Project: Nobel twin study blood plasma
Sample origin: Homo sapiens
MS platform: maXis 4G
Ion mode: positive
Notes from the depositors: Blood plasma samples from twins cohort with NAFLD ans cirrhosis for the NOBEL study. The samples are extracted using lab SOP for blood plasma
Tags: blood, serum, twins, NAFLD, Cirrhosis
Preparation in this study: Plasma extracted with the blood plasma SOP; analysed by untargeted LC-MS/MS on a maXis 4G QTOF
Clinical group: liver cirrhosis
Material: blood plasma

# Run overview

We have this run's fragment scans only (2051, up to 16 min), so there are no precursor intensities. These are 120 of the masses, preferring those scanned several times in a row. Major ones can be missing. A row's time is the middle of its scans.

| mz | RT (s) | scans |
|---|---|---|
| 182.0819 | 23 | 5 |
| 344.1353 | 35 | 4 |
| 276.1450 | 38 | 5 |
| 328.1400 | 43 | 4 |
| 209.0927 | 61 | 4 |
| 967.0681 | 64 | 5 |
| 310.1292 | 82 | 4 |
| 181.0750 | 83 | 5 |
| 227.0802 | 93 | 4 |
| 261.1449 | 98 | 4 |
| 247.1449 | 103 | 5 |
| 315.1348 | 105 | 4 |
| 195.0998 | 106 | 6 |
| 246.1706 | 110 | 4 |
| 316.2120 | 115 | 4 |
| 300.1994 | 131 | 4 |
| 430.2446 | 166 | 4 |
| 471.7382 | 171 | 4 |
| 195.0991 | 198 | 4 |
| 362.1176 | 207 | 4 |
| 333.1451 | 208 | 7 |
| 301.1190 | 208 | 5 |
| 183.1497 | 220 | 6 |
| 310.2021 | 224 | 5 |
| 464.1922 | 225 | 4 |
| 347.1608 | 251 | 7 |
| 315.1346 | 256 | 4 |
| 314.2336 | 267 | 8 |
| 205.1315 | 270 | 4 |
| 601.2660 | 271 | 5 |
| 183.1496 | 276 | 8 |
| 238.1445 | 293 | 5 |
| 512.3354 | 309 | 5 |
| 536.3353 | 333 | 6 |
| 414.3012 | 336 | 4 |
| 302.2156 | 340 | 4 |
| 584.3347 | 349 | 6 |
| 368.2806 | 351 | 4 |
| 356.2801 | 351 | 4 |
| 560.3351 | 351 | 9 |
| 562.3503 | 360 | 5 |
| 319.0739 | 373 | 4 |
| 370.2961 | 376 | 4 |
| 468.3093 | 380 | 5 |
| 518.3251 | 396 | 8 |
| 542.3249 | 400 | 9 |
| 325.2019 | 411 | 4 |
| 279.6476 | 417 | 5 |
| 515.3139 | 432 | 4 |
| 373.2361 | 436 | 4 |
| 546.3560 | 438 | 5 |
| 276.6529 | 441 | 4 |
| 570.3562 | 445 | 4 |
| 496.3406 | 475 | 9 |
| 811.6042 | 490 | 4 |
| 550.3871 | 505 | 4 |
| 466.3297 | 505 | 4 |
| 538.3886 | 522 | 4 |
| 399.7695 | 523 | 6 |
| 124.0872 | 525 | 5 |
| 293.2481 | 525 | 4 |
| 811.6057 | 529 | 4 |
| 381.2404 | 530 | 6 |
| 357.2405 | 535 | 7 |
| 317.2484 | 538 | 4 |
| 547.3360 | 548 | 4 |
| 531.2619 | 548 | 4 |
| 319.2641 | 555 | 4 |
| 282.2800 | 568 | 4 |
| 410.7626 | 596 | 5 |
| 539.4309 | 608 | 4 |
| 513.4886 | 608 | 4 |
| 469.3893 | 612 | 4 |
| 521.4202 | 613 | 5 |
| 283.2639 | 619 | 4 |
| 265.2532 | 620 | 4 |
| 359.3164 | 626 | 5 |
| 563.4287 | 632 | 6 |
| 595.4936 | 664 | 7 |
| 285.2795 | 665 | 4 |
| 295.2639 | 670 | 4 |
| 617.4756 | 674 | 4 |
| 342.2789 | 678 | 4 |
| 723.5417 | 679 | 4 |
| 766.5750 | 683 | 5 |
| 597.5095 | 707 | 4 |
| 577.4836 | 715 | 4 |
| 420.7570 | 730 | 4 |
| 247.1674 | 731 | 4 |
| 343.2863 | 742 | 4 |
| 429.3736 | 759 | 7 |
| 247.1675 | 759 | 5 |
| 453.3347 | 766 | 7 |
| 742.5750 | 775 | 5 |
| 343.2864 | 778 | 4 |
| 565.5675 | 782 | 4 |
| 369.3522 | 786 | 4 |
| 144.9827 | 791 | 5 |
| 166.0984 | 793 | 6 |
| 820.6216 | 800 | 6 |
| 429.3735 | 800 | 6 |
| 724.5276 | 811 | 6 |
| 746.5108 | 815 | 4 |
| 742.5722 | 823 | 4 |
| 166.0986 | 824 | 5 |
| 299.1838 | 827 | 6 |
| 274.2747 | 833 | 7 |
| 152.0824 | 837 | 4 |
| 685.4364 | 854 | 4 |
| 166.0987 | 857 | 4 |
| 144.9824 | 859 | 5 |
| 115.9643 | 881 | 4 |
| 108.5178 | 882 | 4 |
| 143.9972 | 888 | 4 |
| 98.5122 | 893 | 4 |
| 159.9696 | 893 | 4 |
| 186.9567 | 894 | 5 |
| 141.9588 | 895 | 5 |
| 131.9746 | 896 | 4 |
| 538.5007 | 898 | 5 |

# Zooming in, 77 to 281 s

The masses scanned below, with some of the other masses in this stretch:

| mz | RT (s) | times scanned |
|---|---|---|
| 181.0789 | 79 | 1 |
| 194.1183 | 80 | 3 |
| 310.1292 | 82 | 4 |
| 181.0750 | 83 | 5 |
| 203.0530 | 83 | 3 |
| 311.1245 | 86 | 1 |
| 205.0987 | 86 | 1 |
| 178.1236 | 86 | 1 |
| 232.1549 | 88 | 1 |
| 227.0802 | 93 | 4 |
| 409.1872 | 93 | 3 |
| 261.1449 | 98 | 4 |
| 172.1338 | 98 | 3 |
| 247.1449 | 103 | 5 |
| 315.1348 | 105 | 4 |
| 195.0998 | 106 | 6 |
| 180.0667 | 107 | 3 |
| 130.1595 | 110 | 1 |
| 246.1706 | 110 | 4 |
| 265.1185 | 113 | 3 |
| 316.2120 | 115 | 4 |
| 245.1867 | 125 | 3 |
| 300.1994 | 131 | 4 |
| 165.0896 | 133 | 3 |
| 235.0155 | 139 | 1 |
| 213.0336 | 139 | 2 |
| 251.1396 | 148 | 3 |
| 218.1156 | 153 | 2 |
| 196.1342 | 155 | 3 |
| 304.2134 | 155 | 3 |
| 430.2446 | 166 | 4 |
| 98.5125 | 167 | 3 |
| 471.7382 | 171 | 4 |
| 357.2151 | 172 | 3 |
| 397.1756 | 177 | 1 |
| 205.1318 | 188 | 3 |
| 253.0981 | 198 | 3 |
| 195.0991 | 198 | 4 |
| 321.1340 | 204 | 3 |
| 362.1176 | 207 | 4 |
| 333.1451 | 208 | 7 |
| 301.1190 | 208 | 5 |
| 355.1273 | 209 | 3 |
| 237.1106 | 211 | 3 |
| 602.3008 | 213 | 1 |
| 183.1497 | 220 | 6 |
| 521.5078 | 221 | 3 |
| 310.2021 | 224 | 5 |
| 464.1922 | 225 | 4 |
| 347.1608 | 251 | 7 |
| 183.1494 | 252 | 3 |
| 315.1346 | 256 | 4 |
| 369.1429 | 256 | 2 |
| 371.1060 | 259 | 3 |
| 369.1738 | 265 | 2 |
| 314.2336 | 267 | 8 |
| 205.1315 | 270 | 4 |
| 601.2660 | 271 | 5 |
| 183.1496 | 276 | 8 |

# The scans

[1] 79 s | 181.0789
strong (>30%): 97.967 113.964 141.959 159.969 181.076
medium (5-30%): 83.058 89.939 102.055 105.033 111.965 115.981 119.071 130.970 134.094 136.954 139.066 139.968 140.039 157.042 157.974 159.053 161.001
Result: Small ions: 119.071 C5H11O3+. No formula scored well. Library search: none.

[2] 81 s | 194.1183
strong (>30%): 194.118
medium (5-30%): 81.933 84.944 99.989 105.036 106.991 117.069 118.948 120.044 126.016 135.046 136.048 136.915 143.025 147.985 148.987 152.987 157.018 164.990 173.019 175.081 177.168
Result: Likely formula C11H15NO2 ([M+H]+, ion C11H16NO2+).

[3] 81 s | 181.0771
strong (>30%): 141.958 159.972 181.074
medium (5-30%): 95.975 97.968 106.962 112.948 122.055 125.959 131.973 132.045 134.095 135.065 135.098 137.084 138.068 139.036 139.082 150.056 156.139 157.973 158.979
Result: No formula scored well. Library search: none.

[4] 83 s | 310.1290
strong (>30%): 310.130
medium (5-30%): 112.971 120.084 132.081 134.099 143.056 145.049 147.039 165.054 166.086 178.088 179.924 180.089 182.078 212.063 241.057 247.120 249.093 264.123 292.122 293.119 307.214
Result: Tentative composition C15H20NO6+.

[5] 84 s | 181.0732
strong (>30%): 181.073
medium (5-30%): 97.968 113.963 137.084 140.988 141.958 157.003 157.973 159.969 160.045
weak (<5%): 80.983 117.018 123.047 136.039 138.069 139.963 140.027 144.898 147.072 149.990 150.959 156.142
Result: Tentative composition C7H9N4O2+. This scan alone may not settle the call.

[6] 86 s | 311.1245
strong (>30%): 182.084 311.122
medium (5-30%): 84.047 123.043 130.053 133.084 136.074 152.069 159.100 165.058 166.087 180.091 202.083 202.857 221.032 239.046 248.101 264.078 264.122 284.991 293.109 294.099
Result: [M+H]+ of C14H18N2O6; probably Glutamyltyrosine, NC(CCC(=O)NC(Cc1ccc(O)cc1)C(=O)O)C(=O)O or a near isomer. Confidence 0.74. Likely class: Carboxylic acids and derivatives.
Peak formulas, by exact mass: 165.058 C12H7N+• | 166.087 C9H12NO2+ | 180.091 C9H12N2O2+• | 182.084 C12H10N2+• | 221.032 C10H7NO5+• | 294.099 C14H16NO6+ loss of NH3 | 311.122 C14H19N2O6+ (precursor)
Candidates for C14H18N2O6 [M+H]+, with the chance of each: Glutamyltyrosine, NC(CCC(=O)NC(Cc1ccc(O)cc1)C(=O)O)C(=O)O, p=45% | alpha-Glutamyl-Tyrosine, NC(CCC(=O)O)C(=O)NC(Cc1ccc(O)cc1)C(=O)O, p=9% | NC(CCC(=O)NC(Cc1cccc(O)c1)C(=O)O)C(=O)O (in silico), p=3% | none of these, p=43%

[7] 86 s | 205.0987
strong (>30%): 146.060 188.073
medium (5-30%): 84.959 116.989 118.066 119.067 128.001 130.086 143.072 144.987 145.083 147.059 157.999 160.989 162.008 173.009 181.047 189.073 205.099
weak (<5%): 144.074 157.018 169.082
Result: Likely formula C11H12N2O2 ([M+H]+, ion C11H13N2O2+).

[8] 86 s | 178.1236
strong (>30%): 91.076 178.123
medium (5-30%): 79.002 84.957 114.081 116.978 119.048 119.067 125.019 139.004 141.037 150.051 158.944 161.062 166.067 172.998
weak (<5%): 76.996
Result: Tentative composition C11H16NO+. The call may need more than this one scan. Some main peaks are unassigned, so the spectrum may be mixed.

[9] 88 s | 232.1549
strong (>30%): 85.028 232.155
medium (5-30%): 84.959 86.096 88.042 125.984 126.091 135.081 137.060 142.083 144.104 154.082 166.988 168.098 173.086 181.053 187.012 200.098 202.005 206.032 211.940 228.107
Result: Tentative composition C11H22NO4+.

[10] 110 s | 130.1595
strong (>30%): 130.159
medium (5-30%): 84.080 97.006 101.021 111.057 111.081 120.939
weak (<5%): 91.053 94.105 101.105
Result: Tentative composition C8H20N+.

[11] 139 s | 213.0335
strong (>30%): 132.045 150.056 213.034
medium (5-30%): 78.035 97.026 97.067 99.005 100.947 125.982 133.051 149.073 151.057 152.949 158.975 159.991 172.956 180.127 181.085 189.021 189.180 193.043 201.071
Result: Tentatively Zonisamide, NS(=O)(=O)Cc1noc2ccccc12 (C8H8N2O3S, [M+H]+).

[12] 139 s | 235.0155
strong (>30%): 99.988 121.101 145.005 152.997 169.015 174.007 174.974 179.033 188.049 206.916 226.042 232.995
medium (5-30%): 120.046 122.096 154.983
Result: Elutes with scan 11, and the two masses fit one molecule, C8H8N2O3S, as [M+H]+ there and [M+Na]+ here. Without that clue: No formula scored well. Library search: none.

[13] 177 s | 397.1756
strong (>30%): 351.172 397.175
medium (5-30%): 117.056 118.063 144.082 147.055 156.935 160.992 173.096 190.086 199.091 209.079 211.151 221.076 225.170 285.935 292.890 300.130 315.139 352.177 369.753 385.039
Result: Tentatively Benazeprilat, O=C(O)CN1C(=O)C(NC(CCc2ccccc2)C(=O)O)CCc2ccccc21 or a related isomer (C22H24N2O5, [M+H]+). Confidence 0.56.
Peak formulas, by exact mass: 144.082 C10H10N+ | 147.055 C8H7N2O+ | 173.096 C12H13O+ | 190.086 C11H12NO2+ | 351.172 C21H23N2O3+ loss of CH2O2 | 397.175 C22H25N2O5+ (precursor)

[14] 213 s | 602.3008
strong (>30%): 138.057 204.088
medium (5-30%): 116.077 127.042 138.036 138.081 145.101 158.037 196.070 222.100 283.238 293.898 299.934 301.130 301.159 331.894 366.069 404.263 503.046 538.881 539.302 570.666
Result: Small ions: 145.101 C11H13+. No formula scored well. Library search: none.

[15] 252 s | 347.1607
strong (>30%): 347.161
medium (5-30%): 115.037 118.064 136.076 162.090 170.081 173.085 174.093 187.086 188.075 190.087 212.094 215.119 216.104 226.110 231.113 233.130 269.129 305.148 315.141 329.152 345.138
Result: Likely formula C18H22N2O5 ([M+H]+, ion C18H23N2O5+). Confidence 0.80.
Peak formulas, by exact mass: 136.076 C8H10NO+ | 170.081 C8H12NO3+ | 173.085 C11H11NO+• | 187.086 C11H11N2O+ | 190.087 C11H12NO2+ | 212.094 C10H14NO4+ | 215.119 C13H15N2O+ | 216.104 C13H14NO2+ | 226.110 C14H14N2O+• | 231.113 C13H15N2O2+ | 233.130 C13H17N2O2+ | 269.129 C16H17N2O2+ loss of C2H6O3 | 329.152 C18H21N2O4+ loss of H2O | 347.161 C18H23N2O5+ (precursor)
Candidates for C18H22N2O5 [M+H]+, with the chance of each: CCOC(=O)n1cc(CCNC(C)=O)c2cc(OC)c(C(C)=O)cc21, p=32% | CCOC(=O)C(Cc1c[nH]c2ccccc12)NC(=O)CCC(=O)OC, p=4% | CCOC(=O)C(CC)C(=O)OC(NC(C)=O)c1cc2ccccc2[nH]1, p=3% | none of these, p=61%

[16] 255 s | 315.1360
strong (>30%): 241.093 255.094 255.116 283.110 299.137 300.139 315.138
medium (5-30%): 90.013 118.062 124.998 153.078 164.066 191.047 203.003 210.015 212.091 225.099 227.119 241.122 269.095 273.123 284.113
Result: Ion formula C17H19N2O4+; adduct and structure open. This scan alone may not settle the call.

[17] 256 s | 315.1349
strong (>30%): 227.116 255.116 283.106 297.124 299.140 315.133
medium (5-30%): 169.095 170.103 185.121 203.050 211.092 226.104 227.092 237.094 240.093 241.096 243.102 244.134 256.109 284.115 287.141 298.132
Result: Likely formula C17H18N2O4 ([M+H]+, ion C17H19N2O4+).

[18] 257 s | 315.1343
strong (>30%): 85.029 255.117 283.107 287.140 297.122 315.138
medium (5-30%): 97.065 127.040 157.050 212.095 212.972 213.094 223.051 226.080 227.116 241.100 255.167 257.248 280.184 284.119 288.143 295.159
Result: Neutral losses: CO to 287.140, CH4O to 283.107. Candidate ion formulas, none certain: C17H19N2O4+ 0.69. If right, neutral C17H18N2O4, [M+H]+. Under C17H19N2O4+: assigned product ions: 297.122 C17H17N2O3+, 287.140 C16H19N2O3+, 283.107 C16H15N2O3+, 157.050 C7H9O4+, 97.065 C6H9O+, 85.029 C4H5O2+. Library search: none.

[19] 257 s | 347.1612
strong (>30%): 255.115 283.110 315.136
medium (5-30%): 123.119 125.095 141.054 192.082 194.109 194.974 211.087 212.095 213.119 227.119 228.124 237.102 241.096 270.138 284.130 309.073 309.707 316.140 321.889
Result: Tentative composition C18H23N2O5+. This scan alone may not settle the call. Confidence 0.73.
Peak formulas, by exact mass: 141.054 C7H9O3+ | 211.087 C13H11N2O+ | 227.119 C14H15N2O+ | 228.124 C11H18NO4+ | 237.102 C15H13N2O+ | 241.096 C14H13N2O2+ | 255.115 C15H15N2O2+ loss of C3H8O3 | 283.110 C16H15N2O3+ | 284.130 C17H18NO3+ loss of CH5NO2 | 315.136 C17H19N2O4+ loss of CH4O

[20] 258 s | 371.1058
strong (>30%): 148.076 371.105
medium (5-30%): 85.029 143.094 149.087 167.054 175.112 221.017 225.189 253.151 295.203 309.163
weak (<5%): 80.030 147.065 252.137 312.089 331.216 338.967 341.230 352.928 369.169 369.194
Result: Tentative composition C19H19N2O4S+. This scan alone may not settle the call. Confidence 0.77.
Peak formulas, by exact mass: 85.029 C4H5O2+ | 147.065 C6H11O4+ | 148.076 C9H10NO+ | 175.112 C12H15O+ | 371.105 C19H19N2O4S+ (precursor)

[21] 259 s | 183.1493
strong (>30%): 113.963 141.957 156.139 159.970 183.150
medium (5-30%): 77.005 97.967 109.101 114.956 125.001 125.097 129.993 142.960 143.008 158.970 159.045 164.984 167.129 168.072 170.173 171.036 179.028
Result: Ion formula C10H19N2O+; adduct and structure open. This scan alone may not settle the call. Some main peaks are unassigned, so the spectrum may be mixed.

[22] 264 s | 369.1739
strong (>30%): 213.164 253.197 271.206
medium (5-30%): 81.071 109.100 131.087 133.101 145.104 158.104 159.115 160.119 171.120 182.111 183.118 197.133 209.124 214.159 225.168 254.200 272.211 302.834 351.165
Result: Ion formula C19H29O5S+; adduct and structure open. Confidence 1.00. Likely class: Steroids and steroid derivatives.
Peak formulas, by exact mass: 81.071 C6H9+ | 131.087 C10H11+ | 133.101 C10H13+ | 171.120 C10H19S+ | 183.118 C14H15+ | 197.133 C15H17+ | 213.164 C16H21+ | 225.168 C14H25S+ | 271.206 C19H27O+ loss of H2O4S | 351.165 C19H27O4S+ loss of H2O

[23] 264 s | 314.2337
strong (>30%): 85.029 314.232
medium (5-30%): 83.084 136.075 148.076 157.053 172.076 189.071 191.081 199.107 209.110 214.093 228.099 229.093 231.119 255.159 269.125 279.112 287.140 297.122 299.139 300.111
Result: Tentative composition C17H32NO4+.

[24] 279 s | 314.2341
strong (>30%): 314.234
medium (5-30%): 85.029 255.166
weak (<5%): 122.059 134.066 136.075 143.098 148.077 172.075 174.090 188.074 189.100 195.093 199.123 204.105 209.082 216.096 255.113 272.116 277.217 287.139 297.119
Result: Ion formula C17H32NO4+; adduct and structure open. This scan alone may not settle the call. Confidence 0.91.
Peak formulas, by exact mass: 85.029 C4H5O2+ | 136.075 C8H10NO+ | 148.077 C9H10NO+ | 314.234 C17H32NO4+ (precursor)

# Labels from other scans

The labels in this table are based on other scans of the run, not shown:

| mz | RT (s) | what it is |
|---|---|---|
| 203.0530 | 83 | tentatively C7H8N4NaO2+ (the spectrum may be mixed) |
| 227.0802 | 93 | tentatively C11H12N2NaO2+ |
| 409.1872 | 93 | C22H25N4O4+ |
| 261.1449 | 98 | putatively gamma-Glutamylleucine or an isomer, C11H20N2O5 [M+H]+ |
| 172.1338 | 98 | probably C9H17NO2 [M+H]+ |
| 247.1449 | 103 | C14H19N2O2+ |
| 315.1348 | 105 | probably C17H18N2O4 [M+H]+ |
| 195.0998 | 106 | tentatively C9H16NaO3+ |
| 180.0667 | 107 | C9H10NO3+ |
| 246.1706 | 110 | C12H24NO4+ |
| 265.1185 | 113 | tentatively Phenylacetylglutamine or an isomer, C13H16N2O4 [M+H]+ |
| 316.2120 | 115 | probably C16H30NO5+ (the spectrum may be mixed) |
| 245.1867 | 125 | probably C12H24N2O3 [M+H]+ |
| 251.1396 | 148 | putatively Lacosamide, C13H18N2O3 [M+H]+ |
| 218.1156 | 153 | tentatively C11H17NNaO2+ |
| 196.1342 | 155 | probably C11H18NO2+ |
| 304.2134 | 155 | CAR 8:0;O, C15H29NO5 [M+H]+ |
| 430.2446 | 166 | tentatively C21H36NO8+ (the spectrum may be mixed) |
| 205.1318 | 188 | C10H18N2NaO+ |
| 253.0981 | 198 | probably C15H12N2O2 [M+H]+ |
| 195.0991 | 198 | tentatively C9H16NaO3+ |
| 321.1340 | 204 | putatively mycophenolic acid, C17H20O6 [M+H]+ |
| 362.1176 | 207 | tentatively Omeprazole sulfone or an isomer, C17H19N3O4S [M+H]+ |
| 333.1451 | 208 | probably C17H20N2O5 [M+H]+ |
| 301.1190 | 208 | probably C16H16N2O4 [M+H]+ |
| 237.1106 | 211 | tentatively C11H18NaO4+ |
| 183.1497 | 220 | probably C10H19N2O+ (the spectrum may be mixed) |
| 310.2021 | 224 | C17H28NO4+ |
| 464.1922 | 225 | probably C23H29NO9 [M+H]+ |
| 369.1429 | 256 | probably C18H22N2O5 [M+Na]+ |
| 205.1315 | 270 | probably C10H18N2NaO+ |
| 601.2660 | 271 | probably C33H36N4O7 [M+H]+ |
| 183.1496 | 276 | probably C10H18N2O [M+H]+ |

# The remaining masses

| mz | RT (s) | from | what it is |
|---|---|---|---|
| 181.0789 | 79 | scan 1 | unknown |
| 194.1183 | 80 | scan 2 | probably C11H15NO2 [M+H]+ |
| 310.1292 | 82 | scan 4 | tentatively C15H20NO6+ |
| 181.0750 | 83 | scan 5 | tentatively C7H9N4O2+ |
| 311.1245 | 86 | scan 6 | likely Glutamyltyrosine or an isomer, C14H18N2O6 [M+H]+ |
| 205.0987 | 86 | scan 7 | probably C11H12N2O2 [M+H]+ |
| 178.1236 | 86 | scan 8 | tentatively C11H16NO+ (the spectrum may be mixed) |
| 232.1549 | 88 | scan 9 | tentatively C11H22NO4+ |
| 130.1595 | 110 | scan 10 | tentatively C8H20N+ |
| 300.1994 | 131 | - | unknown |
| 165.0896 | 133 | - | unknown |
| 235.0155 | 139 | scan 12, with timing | probably [M+Na]+ of the molecule that gives 213.0336 (tentatively Zonisamide) |
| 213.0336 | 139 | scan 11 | tentatively Zonisamide, C8H8N2O3S [M+H]+ |
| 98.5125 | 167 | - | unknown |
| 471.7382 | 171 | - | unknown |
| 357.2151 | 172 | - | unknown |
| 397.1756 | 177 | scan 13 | tentatively Benazeprilat or an isomer, C22H24N2O5 [M+H]+ |
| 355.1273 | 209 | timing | probably [M+Na]+ of the molecule that gives 333.1451 (C17H20N2O5) |
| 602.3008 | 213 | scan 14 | unknown |
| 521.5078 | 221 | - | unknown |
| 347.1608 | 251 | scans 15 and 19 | probably C18H22N2O5 [M+H]+ |
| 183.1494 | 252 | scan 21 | probably C10H19N2O+ (the spectrum may be mixed) |
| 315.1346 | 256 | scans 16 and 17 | probably C17H18N2O4 [M+H]+ |
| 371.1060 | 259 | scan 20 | tentatively C19H19N2O4S+ |
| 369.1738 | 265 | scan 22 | C19H29O5S+ |
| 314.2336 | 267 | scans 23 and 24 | tentatively C17H32NO4+ |

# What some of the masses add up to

- At 139 s, 2 masses probably come from one molecule, tentatively Zonisamide (C8H8N2O3S): 213.0336 [M+H]+ and 235.0155 [M+Na]+.
- At 208 s, 2 masses probably come from one molecule, C17H20N2O5: 333.1451 [M+H]+ and 355.1273 [M+Na]+.